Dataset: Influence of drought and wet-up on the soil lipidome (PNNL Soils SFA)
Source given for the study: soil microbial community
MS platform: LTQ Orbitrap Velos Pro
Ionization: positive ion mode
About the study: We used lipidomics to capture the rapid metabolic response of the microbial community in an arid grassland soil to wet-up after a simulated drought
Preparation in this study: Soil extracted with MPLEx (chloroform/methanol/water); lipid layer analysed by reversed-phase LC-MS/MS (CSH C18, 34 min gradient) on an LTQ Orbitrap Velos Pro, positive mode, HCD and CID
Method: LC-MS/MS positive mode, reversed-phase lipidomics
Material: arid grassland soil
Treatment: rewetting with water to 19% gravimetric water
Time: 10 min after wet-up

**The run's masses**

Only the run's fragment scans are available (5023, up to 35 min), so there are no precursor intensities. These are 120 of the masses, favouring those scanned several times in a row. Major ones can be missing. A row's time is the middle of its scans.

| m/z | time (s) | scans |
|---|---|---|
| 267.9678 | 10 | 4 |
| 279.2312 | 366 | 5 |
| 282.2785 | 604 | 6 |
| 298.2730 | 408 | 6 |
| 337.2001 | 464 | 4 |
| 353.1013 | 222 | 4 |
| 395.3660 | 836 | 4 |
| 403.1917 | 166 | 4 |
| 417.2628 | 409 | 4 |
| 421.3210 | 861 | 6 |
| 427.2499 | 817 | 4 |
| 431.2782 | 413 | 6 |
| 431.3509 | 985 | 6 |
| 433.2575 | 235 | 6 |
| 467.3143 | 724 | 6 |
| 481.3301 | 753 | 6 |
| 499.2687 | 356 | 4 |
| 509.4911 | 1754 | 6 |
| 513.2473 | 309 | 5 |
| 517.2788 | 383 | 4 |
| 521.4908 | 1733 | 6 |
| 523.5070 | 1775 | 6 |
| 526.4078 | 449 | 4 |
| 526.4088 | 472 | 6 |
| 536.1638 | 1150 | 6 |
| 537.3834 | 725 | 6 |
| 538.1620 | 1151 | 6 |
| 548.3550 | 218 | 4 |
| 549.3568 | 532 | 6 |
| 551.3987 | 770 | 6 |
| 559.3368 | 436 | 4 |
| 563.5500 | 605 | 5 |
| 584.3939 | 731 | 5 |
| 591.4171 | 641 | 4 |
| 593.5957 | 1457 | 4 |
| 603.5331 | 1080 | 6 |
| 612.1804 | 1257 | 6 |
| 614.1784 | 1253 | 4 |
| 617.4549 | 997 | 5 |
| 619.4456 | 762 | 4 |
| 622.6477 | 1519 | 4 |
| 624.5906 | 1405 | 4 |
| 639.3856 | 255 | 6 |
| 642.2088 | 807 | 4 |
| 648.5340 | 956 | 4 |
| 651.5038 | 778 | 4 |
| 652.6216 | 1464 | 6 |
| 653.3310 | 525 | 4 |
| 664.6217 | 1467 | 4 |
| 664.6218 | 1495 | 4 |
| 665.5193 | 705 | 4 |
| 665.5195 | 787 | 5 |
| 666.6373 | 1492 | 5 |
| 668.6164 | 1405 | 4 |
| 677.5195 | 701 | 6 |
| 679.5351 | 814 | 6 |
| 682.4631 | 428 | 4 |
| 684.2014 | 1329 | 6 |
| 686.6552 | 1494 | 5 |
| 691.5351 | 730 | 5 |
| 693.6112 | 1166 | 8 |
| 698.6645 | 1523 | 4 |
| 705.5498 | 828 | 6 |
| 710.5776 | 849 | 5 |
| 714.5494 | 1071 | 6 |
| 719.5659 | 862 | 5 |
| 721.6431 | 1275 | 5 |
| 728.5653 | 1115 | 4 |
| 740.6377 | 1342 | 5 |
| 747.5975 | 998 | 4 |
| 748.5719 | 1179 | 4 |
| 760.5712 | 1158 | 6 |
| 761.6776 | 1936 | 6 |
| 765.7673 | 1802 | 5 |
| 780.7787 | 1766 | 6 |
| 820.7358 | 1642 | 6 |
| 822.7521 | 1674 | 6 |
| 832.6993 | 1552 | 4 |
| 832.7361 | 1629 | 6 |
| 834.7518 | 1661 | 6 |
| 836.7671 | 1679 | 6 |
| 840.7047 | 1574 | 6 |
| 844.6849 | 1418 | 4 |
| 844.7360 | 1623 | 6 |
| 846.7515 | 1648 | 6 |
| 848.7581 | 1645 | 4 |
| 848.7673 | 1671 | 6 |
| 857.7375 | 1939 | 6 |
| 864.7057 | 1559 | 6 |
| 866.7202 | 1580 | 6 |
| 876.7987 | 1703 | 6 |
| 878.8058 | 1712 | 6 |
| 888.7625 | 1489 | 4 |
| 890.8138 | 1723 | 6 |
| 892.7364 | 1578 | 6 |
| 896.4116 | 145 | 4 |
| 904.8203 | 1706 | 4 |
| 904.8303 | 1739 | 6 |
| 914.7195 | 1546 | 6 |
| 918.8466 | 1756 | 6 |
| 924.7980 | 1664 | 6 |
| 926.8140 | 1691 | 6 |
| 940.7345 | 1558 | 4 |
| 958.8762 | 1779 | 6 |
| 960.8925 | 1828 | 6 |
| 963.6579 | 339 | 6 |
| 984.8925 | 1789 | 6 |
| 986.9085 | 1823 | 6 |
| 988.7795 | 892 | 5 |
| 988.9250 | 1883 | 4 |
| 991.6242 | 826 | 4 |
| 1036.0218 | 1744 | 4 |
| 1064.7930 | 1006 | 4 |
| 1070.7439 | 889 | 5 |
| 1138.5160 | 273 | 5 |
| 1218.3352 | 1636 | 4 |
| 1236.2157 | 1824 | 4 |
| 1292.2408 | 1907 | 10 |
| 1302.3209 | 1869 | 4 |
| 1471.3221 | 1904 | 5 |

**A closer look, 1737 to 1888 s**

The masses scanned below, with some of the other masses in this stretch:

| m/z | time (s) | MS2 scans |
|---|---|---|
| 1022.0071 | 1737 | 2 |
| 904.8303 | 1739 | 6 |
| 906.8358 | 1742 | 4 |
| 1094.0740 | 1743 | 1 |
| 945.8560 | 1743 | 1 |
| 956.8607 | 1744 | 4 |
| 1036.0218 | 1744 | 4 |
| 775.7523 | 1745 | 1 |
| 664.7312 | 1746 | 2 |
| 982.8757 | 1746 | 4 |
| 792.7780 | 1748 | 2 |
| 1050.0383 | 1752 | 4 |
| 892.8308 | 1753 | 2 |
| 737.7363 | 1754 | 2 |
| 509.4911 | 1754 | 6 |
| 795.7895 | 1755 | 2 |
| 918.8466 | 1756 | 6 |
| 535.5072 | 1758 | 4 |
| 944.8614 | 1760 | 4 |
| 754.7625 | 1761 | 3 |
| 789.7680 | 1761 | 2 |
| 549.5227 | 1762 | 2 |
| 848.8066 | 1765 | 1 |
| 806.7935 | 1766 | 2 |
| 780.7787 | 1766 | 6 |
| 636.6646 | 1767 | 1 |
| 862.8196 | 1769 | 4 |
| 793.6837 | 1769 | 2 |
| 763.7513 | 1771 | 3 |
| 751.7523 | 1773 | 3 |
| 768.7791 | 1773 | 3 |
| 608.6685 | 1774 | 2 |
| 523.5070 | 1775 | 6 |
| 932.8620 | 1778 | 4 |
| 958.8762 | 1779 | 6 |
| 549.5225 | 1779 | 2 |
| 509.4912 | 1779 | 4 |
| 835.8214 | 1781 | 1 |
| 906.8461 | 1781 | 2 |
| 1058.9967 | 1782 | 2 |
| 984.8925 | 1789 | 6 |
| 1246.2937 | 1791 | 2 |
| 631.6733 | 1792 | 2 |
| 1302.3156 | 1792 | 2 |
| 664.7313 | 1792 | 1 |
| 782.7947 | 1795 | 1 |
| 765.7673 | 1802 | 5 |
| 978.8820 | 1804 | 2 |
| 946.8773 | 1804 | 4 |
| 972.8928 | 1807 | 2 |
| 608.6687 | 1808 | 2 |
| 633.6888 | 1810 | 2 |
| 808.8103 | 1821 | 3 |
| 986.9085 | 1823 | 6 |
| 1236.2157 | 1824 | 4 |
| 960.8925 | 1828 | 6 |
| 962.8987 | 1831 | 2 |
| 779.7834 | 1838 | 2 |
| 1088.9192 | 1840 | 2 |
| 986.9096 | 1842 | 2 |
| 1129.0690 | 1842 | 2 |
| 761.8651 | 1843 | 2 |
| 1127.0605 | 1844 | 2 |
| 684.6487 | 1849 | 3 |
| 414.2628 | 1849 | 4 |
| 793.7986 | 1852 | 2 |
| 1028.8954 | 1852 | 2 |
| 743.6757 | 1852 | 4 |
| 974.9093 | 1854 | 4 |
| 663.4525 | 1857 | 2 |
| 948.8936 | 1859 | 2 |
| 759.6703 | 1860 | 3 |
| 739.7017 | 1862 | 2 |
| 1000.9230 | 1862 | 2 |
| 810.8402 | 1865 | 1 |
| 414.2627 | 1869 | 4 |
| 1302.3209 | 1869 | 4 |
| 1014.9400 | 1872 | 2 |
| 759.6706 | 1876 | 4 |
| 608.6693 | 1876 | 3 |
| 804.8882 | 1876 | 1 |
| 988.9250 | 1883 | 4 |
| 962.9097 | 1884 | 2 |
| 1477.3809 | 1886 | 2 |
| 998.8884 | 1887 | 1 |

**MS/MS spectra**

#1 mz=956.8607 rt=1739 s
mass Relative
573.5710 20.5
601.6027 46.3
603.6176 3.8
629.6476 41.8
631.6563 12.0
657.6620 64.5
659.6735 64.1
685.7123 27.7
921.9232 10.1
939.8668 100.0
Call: Ion formula probably C61H114NO6+.

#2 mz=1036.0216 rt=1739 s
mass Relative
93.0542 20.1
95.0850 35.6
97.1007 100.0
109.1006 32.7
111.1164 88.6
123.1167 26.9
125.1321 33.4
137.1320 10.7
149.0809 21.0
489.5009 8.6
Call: By mass alone: 137.1320 C10H17+, 125.1321 C9H17+, 123.1167 C9H15+, 111.1164 C8H15+, 109.1006 C8H13+, 97.1007 C7H13+, 95.0850 C7H11+, 93.0542 C3H9O3+. Formula: undetermined. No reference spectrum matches.

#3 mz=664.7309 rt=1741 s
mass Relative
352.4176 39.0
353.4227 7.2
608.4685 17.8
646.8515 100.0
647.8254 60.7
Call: Likely inorganic or metal-containing ion.

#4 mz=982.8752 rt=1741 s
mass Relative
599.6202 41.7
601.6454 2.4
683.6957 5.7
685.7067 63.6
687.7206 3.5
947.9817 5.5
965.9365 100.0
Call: Ion formula probably C63H116NO6+.

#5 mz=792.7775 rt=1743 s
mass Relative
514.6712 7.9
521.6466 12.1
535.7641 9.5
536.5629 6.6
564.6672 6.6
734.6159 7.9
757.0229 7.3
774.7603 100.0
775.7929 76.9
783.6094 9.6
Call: Ion formula probably C51H102NO4+.

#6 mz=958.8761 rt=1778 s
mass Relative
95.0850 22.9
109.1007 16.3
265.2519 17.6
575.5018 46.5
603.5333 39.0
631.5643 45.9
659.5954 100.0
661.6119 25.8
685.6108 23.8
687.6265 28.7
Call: Level 3: TG 58:3 | C61H112O6 | [M+NH4]+.
Peak formulas, by exact mass:
687.6265 C45H83O4+
685.6108 C45H81O4+
661.6119 C43H81O4+
659.5954 C43H79O4+
631.5643 C41H75O4+
603.5333 C39H71O4+
575.5018 C37H67O4+
265.2519 C18H33O+
109.1007 C8H13+
95.0850 C7H11+

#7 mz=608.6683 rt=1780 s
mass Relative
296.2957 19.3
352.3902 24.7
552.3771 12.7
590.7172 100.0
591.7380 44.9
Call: Ion formula probably C41H86NO+.

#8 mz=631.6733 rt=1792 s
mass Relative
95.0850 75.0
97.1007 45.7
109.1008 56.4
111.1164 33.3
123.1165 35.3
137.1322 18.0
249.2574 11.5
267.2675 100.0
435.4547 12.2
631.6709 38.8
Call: Composition C44H87O+; not identified further.
Peak formulas, by exact mass:
631.6709 C44H87O+ precursor
435.4547 C30H59O+
267.2675 C18H35O+
249.2574 C18H33+
137.1322 C10H17+
123.1165 C9H15+
111.1164 C8H15+
109.1008 C8H13+
97.1007 C7H13+
95.0850 C7H11+
Candidates for C44H86O [M+H]+, with the chance of each:
CCCCCCCCC=CCCCCCCCC(=O)CCCCCCCCCCCCCCCCCCCCCCCCCC (in silico), p=8%
CCCCCCCCCCCCCCCCCCCCCCCCCCC=CC(=O)CCCCCCCCCCCCCCC (in silico), p=3%
not listed, p=89%

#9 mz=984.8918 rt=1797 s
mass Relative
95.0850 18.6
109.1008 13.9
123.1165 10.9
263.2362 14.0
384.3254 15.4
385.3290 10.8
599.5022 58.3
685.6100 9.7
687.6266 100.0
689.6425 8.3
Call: Level 3: TG 60:4 | C63H114O6 | [M+NH4]+.
Peak formulas, by exact mass:
689.6425 C45H85O4+
687.6266 C45H83O4+
685.6100 C45H81O4+
599.5022 C39H67O4+
385.3290 C23H45O4+
384.3254 C26H42NO+
263.2362 C18H31O+
123.1165 C9H15+
109.1008 C8H13+
95.0850 C7H11+

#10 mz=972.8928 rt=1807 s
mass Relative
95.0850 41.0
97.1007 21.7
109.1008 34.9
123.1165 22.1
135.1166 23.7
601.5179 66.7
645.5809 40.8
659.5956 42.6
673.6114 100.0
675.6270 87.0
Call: [M+NH4]+ of TG 59:3, C62H114O6 (rule-based lipid annotation). Only the total of carbons and double bonds is known.
Peak formulas, by exact mass:
675.6270 C44H83O4+
673.6114 C44H81O4+
659.5956 C43H79O4+
645.5809 C42H77O4+
601.5179 C39H69O4+
135.1166 C10H15+
123.1165 C9H15+
109.1008 C8H13+
97.1007 C7H13+
95.0850 C7H11+

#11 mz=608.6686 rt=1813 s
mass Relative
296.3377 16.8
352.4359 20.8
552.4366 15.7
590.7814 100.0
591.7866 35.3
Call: Ion formula probably C41H86NO+.

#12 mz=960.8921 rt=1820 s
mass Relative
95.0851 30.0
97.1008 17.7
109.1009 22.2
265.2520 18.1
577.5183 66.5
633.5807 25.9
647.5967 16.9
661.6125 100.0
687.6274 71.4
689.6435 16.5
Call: Level 3: TG 58:2 | C61H114O6 | [M+NH4]+.
Peak formulas, by exact mass:
689.6435 C45H85O4+
687.6274 C45H83O4+
661.6125 C43H81O4+
647.5967 C42H79O4+
633.5807 C41H77O4+
577.5183 C37H69O4+
265.2520 C18H33O+
109.1009 C8H13+
97.1008 C7H13+
95.0851 C7H11+

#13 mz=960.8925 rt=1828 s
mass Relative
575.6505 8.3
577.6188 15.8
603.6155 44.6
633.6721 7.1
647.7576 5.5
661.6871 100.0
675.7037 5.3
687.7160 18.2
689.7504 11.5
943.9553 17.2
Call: Ion formula probably C61H118NO6+.

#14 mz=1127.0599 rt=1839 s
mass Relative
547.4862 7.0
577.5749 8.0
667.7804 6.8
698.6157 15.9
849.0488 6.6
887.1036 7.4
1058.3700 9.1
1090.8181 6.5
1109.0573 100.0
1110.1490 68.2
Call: Ion formula probably C73H140NO6+. This scan alone may not settle the call.
Peak formulas, by exact mass:
1109.0573 C73H138NO5+ (H2O lost)
698.6157 C46H82O4+•

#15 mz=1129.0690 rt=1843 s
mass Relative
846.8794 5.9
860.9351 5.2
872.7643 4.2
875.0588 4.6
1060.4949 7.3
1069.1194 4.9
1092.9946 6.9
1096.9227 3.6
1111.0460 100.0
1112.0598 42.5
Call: Ion formula probably C73H140NO6+.

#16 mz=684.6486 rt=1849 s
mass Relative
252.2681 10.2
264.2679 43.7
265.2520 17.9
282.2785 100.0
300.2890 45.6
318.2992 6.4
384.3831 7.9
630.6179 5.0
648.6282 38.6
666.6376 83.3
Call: Tentatively the lipid Cer 42:0;O4 (C42H85NO5, [M+H]+).
Peak formulas, by exact mass:
666.6376 C42H84NO4+ (H2O lost)
648.6282 C42H82NO3+ (2 H2O lost)
630.6179 C42H80NO2+ (3 H2O lost)
384.3831 C24H50NO2+
318.2992 C18H40NO3+
300.2890 C18H38NO2+
282.2785 C18H36NO+
265.2520 C18H33O+
264.2679 C18H34N+
252.2681 C17H34N+

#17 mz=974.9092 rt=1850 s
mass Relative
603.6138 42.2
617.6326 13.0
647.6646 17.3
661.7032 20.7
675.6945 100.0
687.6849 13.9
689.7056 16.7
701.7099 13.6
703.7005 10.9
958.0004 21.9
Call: Ion formula probably C62H120NO6+.

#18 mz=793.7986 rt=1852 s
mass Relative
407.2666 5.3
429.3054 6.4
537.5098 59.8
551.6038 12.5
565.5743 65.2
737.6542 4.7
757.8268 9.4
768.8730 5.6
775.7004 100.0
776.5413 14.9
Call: Ion formula probably C52H105O4+. This scan alone may not settle the call.

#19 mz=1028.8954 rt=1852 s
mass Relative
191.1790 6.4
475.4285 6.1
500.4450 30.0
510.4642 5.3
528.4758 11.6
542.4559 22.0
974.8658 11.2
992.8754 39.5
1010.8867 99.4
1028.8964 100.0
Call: Precursor loses H2O to 1010.8867, 2 H2O to 992.8754, 3 H2O to 974.8658. Formula: undetermined. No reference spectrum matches.

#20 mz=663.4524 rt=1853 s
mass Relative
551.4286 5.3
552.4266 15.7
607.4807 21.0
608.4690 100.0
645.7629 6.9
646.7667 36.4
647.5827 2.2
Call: Composition C42H64O4P+; not identified further. This scan alone may not settle the call. Much of the strong signal is not assigned to this ion.

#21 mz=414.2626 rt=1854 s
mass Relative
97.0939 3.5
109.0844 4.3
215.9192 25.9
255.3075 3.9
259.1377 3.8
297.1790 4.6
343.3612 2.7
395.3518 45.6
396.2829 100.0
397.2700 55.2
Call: Composition C25H36NO4+; not identified further. This scan alone may not settle the call. Much of the strong signal is not assigned to this ion.

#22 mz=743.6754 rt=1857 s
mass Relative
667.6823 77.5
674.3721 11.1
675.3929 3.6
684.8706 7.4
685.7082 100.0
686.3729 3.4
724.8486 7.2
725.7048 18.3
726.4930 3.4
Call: Ion formula probably C49H88N2NaO+. This scan alone may not settle the call.

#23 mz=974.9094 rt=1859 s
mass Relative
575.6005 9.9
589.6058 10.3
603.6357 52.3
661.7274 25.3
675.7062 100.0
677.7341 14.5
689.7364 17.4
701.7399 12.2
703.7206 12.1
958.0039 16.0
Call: Ion formula probably C62H120NO6+.

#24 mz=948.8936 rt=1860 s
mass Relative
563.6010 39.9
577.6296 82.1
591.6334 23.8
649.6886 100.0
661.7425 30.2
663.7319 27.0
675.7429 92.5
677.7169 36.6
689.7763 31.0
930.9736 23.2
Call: Ion formula probably C60H118NO6+.

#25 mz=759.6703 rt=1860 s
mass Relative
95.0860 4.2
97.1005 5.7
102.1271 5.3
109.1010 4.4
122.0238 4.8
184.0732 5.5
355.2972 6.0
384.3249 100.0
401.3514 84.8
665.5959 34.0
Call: By mass alone: 102.1271 C6H16N+, 97.1005 C7H13+. Ranked ion formulas (unconfirmed): C44H92N2O5P+, score 0.15; C51H87N2O2+, score 0.14. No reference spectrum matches.

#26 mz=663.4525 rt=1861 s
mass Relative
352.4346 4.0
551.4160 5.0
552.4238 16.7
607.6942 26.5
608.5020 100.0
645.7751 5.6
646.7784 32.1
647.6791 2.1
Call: Composition C42H64O4P+; not identified further. This scan alone may not settle the call. Much of the strong signal is not assigned to this ion.

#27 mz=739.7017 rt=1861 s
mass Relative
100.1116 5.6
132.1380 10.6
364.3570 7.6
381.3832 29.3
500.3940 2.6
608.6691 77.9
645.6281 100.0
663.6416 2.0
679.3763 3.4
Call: By mass alone: 132.1380 C7H18NO+, 100.1116 C6H14N+. Ranked ion formulas (unconfirmed): C49H91N2O2+, score 0.46; C44H91N4O4+, score 0.10. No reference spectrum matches.

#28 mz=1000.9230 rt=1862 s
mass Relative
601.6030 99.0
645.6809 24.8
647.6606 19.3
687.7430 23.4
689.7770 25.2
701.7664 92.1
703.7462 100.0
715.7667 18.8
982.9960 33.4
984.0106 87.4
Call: Ion formula probably C64H122NO6+.

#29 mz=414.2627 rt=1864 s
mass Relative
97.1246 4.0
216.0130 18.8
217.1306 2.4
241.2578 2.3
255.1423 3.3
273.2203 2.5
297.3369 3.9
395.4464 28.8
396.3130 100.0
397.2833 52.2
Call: Composition C25H36NO4+; not identified further. This scan alone may not settle the call. Much of the strong signal is not assigned to this ion.

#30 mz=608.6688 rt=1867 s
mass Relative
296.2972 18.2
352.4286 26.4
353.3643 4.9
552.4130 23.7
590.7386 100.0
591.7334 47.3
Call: Likely inorganic or metal-containing ion.

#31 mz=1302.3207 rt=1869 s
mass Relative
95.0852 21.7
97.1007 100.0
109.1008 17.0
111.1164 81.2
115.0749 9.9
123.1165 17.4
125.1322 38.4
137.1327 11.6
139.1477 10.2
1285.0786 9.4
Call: By mass alone: 139.1477 C10H19+, 137.1327 C10H17+, 125.1322 C9H17+, 123.1165 C9H15+, 115.0749 C6H11O2+, 111.1164 C8H15+, 109.1008 C8H13+, 97.1007 C7H13+, 95.0852 C7H11+. Formula: undetermined. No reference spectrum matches.

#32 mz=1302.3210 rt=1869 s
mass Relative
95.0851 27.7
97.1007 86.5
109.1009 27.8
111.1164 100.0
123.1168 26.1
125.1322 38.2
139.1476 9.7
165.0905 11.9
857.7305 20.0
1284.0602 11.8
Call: By mass alone: 139.1476 C10H19+, 125.1322 C9H17+, 123.1168 C9H15+, 111.1164 C8H15+, 109.1009 C8H13+, 97.1007 C7H13+, 95.0851 C7H11+. Formula: undetermined. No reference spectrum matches.

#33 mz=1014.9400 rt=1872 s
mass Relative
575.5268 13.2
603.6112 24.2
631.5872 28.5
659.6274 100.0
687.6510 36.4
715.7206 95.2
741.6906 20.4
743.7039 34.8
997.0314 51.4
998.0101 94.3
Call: Ion formula probably C65H124NO6+.

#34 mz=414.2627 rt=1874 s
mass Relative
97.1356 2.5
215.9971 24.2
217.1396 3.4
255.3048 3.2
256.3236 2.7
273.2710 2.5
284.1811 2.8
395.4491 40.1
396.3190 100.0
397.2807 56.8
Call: Composition C25H36NO4+; not identified further. This scan alone may not settle the call. Much of the strong signal is not assigned to this ion.

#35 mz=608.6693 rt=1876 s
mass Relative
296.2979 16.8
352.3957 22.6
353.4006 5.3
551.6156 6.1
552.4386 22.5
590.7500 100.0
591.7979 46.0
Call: Likely inorganic or metal-containing ion. This scan alone may not settle the call.

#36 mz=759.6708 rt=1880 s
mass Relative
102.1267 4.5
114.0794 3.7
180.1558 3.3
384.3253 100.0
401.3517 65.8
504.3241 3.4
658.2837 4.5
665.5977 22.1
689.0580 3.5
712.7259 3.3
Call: Ranked ion formulas (unconfirmed): C51H87N2O2+, score 0.15. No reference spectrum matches.

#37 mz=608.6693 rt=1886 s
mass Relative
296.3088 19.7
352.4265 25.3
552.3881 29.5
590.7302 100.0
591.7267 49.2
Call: Likely inorganic or metal-containing ion. This scan alone may not settle the call.

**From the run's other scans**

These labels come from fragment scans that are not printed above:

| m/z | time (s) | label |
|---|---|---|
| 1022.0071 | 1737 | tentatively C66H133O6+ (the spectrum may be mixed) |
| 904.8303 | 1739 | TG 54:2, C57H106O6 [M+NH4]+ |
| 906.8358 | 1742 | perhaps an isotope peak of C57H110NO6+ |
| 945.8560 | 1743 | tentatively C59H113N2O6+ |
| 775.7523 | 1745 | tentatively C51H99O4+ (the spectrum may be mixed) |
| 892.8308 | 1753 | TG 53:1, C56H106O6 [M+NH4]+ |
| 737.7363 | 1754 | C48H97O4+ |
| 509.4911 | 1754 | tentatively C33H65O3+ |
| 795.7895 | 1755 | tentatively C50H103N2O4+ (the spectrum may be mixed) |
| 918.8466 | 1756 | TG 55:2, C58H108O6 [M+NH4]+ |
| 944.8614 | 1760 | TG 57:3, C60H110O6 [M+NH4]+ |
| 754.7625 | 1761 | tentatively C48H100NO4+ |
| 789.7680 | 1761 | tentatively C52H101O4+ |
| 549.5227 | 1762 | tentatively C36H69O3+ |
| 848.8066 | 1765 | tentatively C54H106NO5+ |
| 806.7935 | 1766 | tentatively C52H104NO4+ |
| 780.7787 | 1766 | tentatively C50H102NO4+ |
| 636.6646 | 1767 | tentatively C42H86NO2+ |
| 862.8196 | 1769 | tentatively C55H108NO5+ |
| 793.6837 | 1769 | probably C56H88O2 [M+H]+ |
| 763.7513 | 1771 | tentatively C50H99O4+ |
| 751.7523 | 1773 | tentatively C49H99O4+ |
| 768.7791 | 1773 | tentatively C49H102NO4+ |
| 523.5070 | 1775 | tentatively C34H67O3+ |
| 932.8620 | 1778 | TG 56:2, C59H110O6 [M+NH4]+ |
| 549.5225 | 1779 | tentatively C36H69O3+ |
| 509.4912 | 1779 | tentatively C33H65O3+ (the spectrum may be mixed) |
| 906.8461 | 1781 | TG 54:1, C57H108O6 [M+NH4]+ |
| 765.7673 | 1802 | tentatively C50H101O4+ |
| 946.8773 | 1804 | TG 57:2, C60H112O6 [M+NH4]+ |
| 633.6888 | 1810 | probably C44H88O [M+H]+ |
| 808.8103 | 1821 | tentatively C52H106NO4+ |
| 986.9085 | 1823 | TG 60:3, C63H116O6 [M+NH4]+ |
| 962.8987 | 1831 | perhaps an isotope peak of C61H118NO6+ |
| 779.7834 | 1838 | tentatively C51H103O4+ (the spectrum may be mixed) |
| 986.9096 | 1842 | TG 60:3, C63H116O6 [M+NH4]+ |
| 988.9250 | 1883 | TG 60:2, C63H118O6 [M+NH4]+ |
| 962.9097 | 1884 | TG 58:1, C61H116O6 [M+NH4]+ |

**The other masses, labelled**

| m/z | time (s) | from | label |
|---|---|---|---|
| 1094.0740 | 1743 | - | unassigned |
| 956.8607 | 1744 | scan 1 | tentatively C61H114NO6+ |
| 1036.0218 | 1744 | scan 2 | unassigned |
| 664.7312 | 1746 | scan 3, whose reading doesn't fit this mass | unassigned |
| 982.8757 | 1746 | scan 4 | tentatively C63H116NO6+ |
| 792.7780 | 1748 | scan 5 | tentatively C51H102NO4+ |
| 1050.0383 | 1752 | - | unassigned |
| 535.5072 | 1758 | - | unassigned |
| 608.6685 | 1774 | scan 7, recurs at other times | tentatively C41H86NO+ (perhaps background, or a peak's tail) |
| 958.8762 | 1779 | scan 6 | TG 58:3, C61H112O6 [M+NH4]+ |
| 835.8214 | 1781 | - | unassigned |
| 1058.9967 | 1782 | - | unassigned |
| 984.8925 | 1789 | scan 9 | TG 60:4, C63H114O6 [M+NH4]+ |
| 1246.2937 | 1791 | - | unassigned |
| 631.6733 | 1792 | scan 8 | C44H87O+ |
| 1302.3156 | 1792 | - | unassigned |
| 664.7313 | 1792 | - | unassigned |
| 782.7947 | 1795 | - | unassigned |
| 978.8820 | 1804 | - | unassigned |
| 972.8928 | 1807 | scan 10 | TG 59:3, C62H114O6 [M+NH4]+ |
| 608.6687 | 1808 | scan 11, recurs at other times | tentatively C41H86NO+ (perhaps background, or a peak's tail) |
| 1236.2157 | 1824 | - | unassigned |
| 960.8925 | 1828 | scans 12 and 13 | TG 58:2, C61H114O6 [M+NH4]+ |
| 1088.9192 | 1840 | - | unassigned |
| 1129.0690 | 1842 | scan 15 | perhaps an isotope peak of C73H140NO6+ |
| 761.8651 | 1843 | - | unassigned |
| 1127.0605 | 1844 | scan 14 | tentatively C73H140NO6+ |
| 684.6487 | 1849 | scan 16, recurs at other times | tentatively Cer 42:0;O4, C42H85NO5 [M+H]+ (perhaps background, or a peak's tail) |
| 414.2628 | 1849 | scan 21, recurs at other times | probably C25H36NO4+ (the spectrum may be mixed) (perhaps background, or a peak's tail) |
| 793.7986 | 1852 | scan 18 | tentatively C52H105O4+ |
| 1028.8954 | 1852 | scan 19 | unassigned |
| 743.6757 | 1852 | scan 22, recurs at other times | tentatively C49H88N2NaO+ (perhaps background, or a peak's tail) |
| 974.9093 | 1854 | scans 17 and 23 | tentatively C62H120NO6+ |
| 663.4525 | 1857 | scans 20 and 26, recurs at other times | probably C42H64O4P+ (the spectrum may be mixed) (perhaps background, or a peak's tail) |
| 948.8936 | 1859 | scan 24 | tentatively C60H118NO6+ |
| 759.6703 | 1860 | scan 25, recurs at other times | unassigned (perhaps background, or a peak's tail) |
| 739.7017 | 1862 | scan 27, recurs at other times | unassigned (perhaps background, or a peak's tail) |
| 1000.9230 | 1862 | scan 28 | tentatively C64H122NO6+ |
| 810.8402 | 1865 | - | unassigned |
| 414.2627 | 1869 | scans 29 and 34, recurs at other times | probably C25H36NO4+ (the spectrum may be mixed) (perhaps background, or a peak's tail) |
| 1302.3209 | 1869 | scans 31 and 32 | unassigned |
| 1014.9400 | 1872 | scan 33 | tentatively C65H124NO6+ |
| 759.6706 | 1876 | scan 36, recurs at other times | unassigned (perhaps background, or a peak's tail) |
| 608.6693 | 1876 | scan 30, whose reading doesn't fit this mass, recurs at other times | unassigned (perhaps background, or a peak's tail) |
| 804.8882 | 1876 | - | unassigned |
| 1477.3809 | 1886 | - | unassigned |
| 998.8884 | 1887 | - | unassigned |